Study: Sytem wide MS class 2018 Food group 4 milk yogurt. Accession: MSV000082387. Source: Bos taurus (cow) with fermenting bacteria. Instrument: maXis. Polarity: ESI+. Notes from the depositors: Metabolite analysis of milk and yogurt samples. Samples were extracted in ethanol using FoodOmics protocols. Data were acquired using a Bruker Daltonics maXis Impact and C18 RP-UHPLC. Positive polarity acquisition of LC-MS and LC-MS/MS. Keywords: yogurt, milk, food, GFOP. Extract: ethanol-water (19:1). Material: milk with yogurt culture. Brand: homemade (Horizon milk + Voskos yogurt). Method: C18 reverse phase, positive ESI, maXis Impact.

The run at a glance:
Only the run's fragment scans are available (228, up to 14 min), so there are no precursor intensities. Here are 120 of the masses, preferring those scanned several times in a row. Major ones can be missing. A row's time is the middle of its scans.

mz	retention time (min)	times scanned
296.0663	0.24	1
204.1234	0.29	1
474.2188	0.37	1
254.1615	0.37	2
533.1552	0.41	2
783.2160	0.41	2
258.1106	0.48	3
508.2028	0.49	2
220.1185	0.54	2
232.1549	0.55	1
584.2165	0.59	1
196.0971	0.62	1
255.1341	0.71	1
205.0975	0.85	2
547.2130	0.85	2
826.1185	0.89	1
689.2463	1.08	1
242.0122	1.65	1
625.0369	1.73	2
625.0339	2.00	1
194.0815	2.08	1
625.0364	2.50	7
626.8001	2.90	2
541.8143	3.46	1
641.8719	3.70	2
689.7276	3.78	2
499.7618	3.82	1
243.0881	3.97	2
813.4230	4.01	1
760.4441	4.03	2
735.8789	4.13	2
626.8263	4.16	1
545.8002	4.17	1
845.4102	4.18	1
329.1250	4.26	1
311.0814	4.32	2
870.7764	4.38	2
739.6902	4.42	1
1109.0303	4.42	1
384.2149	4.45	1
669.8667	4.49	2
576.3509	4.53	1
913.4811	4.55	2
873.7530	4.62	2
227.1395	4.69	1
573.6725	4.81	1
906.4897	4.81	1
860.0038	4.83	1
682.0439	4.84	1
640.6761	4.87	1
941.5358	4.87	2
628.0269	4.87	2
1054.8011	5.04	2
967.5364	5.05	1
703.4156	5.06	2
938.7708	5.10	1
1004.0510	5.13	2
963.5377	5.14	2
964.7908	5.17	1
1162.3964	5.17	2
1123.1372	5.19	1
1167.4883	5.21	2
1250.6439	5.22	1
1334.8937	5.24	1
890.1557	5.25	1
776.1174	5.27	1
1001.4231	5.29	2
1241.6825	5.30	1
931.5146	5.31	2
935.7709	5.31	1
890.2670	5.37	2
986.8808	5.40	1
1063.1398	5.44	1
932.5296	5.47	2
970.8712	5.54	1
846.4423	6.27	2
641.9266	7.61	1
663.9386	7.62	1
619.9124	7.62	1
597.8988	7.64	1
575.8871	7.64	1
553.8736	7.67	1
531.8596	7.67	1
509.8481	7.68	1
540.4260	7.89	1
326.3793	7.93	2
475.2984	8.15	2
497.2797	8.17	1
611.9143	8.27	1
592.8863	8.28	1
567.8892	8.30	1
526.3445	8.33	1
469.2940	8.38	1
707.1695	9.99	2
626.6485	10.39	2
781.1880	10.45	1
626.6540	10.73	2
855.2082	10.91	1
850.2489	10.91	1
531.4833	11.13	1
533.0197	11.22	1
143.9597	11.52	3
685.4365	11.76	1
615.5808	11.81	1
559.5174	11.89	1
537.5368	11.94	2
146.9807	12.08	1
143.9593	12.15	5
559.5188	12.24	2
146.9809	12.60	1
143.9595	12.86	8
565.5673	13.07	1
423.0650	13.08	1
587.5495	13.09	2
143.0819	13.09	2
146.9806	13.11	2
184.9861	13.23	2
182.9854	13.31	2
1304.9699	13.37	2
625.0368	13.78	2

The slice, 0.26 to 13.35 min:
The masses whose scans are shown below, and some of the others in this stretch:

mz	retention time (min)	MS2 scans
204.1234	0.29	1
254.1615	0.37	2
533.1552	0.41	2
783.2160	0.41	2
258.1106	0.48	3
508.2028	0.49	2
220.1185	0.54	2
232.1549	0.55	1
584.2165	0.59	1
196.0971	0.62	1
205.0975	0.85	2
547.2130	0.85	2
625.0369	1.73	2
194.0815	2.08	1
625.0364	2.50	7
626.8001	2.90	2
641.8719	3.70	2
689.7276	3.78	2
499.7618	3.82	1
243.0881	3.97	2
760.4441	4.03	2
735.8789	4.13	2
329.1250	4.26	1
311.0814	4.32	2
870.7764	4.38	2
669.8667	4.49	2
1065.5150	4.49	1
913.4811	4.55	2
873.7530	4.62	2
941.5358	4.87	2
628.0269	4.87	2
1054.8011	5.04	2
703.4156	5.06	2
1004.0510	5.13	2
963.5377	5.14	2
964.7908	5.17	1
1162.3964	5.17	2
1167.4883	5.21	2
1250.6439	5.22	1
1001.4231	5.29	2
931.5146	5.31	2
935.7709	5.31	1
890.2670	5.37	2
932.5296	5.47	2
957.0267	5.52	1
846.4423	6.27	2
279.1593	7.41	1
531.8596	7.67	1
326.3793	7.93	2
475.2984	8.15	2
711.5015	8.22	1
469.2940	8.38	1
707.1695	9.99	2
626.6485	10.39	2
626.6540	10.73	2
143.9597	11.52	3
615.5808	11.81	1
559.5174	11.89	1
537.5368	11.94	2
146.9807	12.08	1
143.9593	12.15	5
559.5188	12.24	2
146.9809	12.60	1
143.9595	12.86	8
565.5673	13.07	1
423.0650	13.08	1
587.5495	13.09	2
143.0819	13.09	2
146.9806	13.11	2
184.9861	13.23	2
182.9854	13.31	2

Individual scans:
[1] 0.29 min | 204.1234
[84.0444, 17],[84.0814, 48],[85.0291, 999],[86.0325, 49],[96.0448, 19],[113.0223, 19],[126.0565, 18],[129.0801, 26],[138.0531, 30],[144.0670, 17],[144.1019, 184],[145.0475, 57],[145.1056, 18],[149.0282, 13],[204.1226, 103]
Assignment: The ion is C9H18NO4+.
Fragment ions: 84.0814 = C5H10N+ | 85.0291 = C4H5O2+ | 144.1019 = C7H14NO2+ (loss of C2H4O2) | 204.1226 = C9H18NO4+ (precursor)

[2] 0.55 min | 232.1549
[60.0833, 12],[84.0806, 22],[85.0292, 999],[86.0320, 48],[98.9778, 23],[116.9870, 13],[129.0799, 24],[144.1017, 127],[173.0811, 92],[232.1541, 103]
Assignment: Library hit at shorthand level: CAR 4:0 | C11H21NO4 | [M+H]+. The spectrum gives chain length, not branching or attachment site. Class: acylcarnitine.
Fragment ions: 85.0292 = C4H5O2+ | 144.1017 = C7H14NO2+ (loss of C4H8O2) | 173.0811 = C8H13O4+ (loss of C3H9N) | 232.1541 = C11H22NO4+ (precursor)

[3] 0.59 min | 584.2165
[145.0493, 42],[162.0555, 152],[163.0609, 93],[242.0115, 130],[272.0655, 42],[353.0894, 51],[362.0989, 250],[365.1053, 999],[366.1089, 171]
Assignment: Tentative composition C21H39NNaO16+. This ion alone may not settle the call.
Fragment ions: 145.0493 = C6H9O4+ | 162.0555 = C9H8NO2+ | 163.0609 = C6H11O5+ | 365.1053 = C12H22NaO11+

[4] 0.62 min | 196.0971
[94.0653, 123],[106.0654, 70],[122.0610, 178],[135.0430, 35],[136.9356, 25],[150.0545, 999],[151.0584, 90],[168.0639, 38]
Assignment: Ion C10H14NO3+, likely [M+H]+ of C10H13NO3; structure open.
Fragment ions: 94.0653 = C6H8N+ | 106.0654 = C7H8N+ (loss of C3H6O3) | 122.0610 = C7H8NO+ (loss of C3H6O2) | 150.0545 = C8H8NO2+ (loss of C2H6O)

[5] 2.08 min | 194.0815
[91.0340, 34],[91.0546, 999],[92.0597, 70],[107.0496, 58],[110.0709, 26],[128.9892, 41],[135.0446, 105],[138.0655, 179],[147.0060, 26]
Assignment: The ion is C10H12NO3+.
Fragment ions: 91.0546 = C7H7+ | 107.0496 = C7H7O+ (loss of C3H5NO2) | 135.0446 = C8H7O2+ (loss of C2H5NO)

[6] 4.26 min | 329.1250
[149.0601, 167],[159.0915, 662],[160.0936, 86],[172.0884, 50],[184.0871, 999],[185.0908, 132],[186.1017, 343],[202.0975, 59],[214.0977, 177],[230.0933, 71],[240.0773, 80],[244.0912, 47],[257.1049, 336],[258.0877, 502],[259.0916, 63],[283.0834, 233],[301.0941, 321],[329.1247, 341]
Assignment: Tentative composition C16H17N4O4+.
Fragment ions: 149.0601 = C9H9O2+ | 159.0915 = C10H11N2+ | 184.0871 = C11H10N3+ | 202.0975 = C11H12N3O+ | 214.0977 = C12H12N3O+ | 230.0933 = C12H12N3O2+ (loss of C4H5NO2) | 240.0773 = C13H10N3O2+ (loss of C3H7NO2) | 258.0877 = C13H12N3O3+ (loss of C3H5NO) | 283.0834 = C14H11N4O3+ (loss of C2H6O) | 301.0941 = C14H13N4O4+ (loss of C2H4) | 329.1247 = C16H17N4O4+ (precursor)

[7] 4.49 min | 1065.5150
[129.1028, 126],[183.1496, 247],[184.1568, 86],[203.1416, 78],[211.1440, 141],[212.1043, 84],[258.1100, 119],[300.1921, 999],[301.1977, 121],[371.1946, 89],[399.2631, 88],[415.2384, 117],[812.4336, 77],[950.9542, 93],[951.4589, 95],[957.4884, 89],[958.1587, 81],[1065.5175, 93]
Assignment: Small ions: 129.1028 C6H13N2O+. Formula: undetermined. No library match.

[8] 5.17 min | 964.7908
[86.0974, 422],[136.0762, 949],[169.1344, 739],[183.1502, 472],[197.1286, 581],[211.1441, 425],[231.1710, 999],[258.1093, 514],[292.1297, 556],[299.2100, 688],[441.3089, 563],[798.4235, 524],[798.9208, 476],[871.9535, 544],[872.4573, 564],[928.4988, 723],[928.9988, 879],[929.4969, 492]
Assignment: Small ions: 169.1344 C9H17N2O+, 136.0762 C8H10NO+. Possible markers: 136.0762 (tyrosine immonium). Formula: undetermined. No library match.

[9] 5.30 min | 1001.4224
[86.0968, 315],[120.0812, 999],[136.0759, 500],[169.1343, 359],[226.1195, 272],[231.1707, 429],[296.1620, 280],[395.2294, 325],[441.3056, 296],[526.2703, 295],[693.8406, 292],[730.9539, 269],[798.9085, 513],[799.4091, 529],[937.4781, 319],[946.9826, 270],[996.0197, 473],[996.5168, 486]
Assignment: Small ions: 169.1343 C9H17N2O+, 136.0759 C8H10NO+, 120.0812 C8H10N+, 86.0968 C5H12N+. Possible markers: 136.0759 (tyrosine immonium), 120.0812 (phenylalanine immonium), 86.0968 (leucine or isoleucine immonium). Formula: undetermined. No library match.

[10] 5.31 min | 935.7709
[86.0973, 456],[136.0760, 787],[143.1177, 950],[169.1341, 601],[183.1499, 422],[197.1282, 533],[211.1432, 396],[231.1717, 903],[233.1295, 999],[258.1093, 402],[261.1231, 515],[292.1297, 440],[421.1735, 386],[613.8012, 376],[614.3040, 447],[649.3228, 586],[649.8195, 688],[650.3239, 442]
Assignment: Small ions: 169.1341 C9H17N2O+, 136.0760 C8H10NO+, 86.0973 C5H12N+. Possible markers: 136.0760 (tyrosine immonium), 86.0973 (leucine or isoleucine immonium). Formula: undetermined. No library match.

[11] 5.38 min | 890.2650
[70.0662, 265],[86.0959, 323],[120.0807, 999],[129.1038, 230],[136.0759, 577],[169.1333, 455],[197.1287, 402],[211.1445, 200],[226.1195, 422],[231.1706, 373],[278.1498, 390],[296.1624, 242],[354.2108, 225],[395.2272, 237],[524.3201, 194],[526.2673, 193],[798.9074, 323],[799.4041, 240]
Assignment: Small ions: 136.0759 C8H10NO+, 120.0807 C8H10N+, 86.0959 C5H12N+. Possible markers: 136.0759 (tyrosine immonium), 120.0807 (phenylalanine immonium), 86.0959 (leucine or isoleucine immonium). Formula: undetermined. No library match.

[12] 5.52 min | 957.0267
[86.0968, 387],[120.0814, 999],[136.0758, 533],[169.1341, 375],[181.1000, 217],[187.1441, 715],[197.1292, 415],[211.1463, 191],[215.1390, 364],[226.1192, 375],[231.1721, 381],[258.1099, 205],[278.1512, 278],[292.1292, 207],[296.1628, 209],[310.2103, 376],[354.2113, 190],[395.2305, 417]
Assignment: Small ions: 169.1341 C9H17N2O+, 136.0758 C8H10NO+, 120.0814 C8H10N+, 86.0968 C5H12N+. Possible markers: 136.0758 (tyrosine immonium), 120.0814 (phenylalanine immonium), 86.0968 (leucine or isoleucine immonium). Formula: undetermined. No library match.

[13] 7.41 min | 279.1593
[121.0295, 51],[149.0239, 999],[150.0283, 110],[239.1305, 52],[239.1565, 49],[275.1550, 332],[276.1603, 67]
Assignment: Ion C16H23O4+, likely [M+H]+ of C16H22O4; structure open.
Candidates for C16H22O4 [M+H]+, with the chance of each: Dibutyl phthalate, CCCCOC(=O)c1ccccc1C(=O)OCCCC 48% | Diisobutyl phthalate, CC(C)COC(=O)c1ccccc1C(=O)OCC(C)C 9% | Octyl hydrogen phthalate, CCCCCCCCOC(=O)c1ccccc1C(=O)O 4% | none of these 39%
Fragment ions: 121.0295 = C7H5O2+ | 149.0239 = C8H5O3+

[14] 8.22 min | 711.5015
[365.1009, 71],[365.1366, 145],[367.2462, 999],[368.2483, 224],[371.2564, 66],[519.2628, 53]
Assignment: Candidate ion formulas, none certain: C38H72NaO10+ 0.46. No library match.

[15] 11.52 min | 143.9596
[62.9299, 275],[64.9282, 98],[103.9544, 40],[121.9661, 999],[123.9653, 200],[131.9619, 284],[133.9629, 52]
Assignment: Reads as inorganic or metal-containing ion.

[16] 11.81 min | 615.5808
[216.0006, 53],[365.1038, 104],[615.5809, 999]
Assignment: The ion is C38H76N2NaO2+. This ion alone may not settle the call.

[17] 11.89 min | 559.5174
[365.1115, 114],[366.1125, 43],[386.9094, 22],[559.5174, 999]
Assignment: The ion is C34H68N2NaO2+. This ion alone may not settle the call.

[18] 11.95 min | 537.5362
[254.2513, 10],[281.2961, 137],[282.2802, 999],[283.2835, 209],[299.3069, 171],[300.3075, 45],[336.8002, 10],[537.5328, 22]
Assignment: [M+H]+ of C34H68N2O2; a weak lead is N-[2-(hexadecanoylamino)ethyl]hexadecanamide, CCCCCCCCCCCCCCCC(=O)NCCNC(=O)CCCCCCCCCCCCCCC or something close to it. Class: Fatty Acyls.
Fragment ions: 281.2961 = C18H37N2+ | 282.2802 = C18H36NO+ | 299.3069 = C18H39N2O+ | 537.5328 = C34H69N2O2+ (precursor)

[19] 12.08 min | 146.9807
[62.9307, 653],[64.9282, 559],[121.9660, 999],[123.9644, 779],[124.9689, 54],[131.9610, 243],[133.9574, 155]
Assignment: Reads as inorganic or metal-containing ion.

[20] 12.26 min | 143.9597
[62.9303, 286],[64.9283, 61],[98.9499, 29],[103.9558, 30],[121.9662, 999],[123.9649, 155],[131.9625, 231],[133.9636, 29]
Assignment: Reads as inorganic or metal-containing ion.

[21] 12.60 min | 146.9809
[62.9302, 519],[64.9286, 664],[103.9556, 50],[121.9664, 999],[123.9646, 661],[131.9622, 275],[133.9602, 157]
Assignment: Reads as inorganic or metal-containing ion.

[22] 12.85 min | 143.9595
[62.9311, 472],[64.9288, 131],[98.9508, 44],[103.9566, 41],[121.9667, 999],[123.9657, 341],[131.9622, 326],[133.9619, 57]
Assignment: Reads as inorganic or metal-containing ion.

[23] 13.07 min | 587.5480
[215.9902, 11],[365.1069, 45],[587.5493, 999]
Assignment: Reads as inorganic or metal-containing ion. This scan alone may not settle the call.

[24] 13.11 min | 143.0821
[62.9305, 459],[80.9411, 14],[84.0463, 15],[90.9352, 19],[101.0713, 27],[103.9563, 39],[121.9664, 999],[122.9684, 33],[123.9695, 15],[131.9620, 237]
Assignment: Tentative composition C6H11N2O2+. Some main peaks are unassigned, so the spectrum may be mixed.

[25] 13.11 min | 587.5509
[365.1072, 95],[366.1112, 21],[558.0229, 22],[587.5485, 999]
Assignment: Reads as inorganic or metal-containing ion. This scan alone may not settle the call.

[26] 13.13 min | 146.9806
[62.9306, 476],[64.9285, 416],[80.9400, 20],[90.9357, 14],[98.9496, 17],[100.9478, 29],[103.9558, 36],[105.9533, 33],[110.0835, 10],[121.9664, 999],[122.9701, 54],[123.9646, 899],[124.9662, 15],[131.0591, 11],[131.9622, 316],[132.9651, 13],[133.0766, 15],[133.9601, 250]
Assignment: Reads as inorganic or metal-containing ion.

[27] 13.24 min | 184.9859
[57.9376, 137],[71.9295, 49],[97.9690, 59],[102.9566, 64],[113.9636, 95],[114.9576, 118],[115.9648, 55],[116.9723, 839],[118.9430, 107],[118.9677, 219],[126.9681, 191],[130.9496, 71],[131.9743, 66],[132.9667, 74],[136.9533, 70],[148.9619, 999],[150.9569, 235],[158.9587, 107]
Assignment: Reads as inorganic or metal-containing ion.

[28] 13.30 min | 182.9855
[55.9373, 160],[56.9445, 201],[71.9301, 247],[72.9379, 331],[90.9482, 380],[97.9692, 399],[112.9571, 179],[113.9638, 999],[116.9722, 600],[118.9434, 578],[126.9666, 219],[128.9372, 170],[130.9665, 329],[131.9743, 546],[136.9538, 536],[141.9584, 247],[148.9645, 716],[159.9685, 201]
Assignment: Reads as inorganic or metal-containing ion.

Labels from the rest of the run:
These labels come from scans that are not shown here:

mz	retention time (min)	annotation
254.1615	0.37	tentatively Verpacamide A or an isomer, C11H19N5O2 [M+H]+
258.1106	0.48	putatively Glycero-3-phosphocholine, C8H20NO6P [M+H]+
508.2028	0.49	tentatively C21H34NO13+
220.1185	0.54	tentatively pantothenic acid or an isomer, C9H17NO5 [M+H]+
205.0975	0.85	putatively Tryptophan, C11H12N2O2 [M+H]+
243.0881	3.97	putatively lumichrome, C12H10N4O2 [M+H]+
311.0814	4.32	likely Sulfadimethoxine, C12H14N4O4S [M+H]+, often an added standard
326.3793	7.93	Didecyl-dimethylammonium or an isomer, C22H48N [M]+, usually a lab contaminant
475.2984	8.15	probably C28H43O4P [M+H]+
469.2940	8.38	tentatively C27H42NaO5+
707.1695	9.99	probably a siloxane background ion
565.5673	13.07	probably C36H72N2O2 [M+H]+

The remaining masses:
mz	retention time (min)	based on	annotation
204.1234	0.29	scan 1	C9H18NO4+
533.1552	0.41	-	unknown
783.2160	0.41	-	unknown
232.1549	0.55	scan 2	putatively CAR 4:0, C11H21NO4 [M+H]+
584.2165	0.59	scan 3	tentatively C21H39NNaO16+
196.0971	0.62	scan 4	probably C10H13NO3 [M+H]+
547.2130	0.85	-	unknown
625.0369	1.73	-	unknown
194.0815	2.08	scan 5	C10H12NO3+
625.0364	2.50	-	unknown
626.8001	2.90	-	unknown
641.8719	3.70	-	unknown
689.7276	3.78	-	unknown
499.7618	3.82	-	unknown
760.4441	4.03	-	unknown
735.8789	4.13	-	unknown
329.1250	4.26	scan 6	tentatively C16H17N4O4+
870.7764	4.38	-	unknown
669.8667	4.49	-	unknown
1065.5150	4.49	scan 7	unknown
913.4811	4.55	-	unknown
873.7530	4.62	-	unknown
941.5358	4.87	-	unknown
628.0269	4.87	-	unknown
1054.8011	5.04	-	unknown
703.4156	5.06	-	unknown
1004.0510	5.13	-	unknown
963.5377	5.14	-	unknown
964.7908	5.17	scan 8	unknown
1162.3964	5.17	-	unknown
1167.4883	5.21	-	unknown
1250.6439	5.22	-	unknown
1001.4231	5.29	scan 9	unknown
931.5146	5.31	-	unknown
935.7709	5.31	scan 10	unknown
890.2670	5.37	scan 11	unknown
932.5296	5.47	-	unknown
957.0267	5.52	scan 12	unknown
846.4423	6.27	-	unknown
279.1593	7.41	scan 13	probably C16H22O4 [M+H]+
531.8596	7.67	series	likely an ethoxylated polymer, one of a series 44.026 Da apart in neutral mass
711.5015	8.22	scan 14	unknown
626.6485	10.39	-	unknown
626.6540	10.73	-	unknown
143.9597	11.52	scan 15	probably an inorganic or metal-containing ion
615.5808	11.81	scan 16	probably C38H76N2NaO2+
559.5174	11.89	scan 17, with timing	probably [M+Na]+ of the molecule that gives 537.5368 (tentatively N-[2-(hexadecanoylamino)ethyl]hexadecanamide or an isomer), usually a lab contaminant
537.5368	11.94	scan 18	tentatively N-[2-(hexadecanoylamino)ethyl]hexadecanamide or an isomer, C34H68N2O2 [M+H]+, usually a lab contaminant
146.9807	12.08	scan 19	probably an inorganic or metal-containing ion
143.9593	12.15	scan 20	probably an inorganic or metal-containing ion
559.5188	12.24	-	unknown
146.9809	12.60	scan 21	probably an inorganic or metal-containing ion
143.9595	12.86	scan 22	probably an inorganic or metal-containing ion
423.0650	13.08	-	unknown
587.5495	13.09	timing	probably [M+Na]+ of the molecule that gives 565.5673 (C36H72N2O2)
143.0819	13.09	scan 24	tentatively C6H11N2O2+ (the spectrum may be mixed)
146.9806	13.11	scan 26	probably an inorganic or metal-containing ion
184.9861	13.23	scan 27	probably an inorganic or metal-containing ion
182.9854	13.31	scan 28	probably an inorganic or metal-containing ion

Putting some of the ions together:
- At 11.94 min, 2 masses probably come from one molecule, tentatively N-[2-(hexadecanoylamino)ethyl]hexadecanamide or an isomer (C34H68N2O2), usually a lab contaminant: 537.5368 [M+H]+ and 559.5174 [M+Na]+.
- At 13.07 min, 2 masses probably come from one molecule, C36H72N2O2: 565.5673 [M+H]+ and 587.5495 [M+Na]+.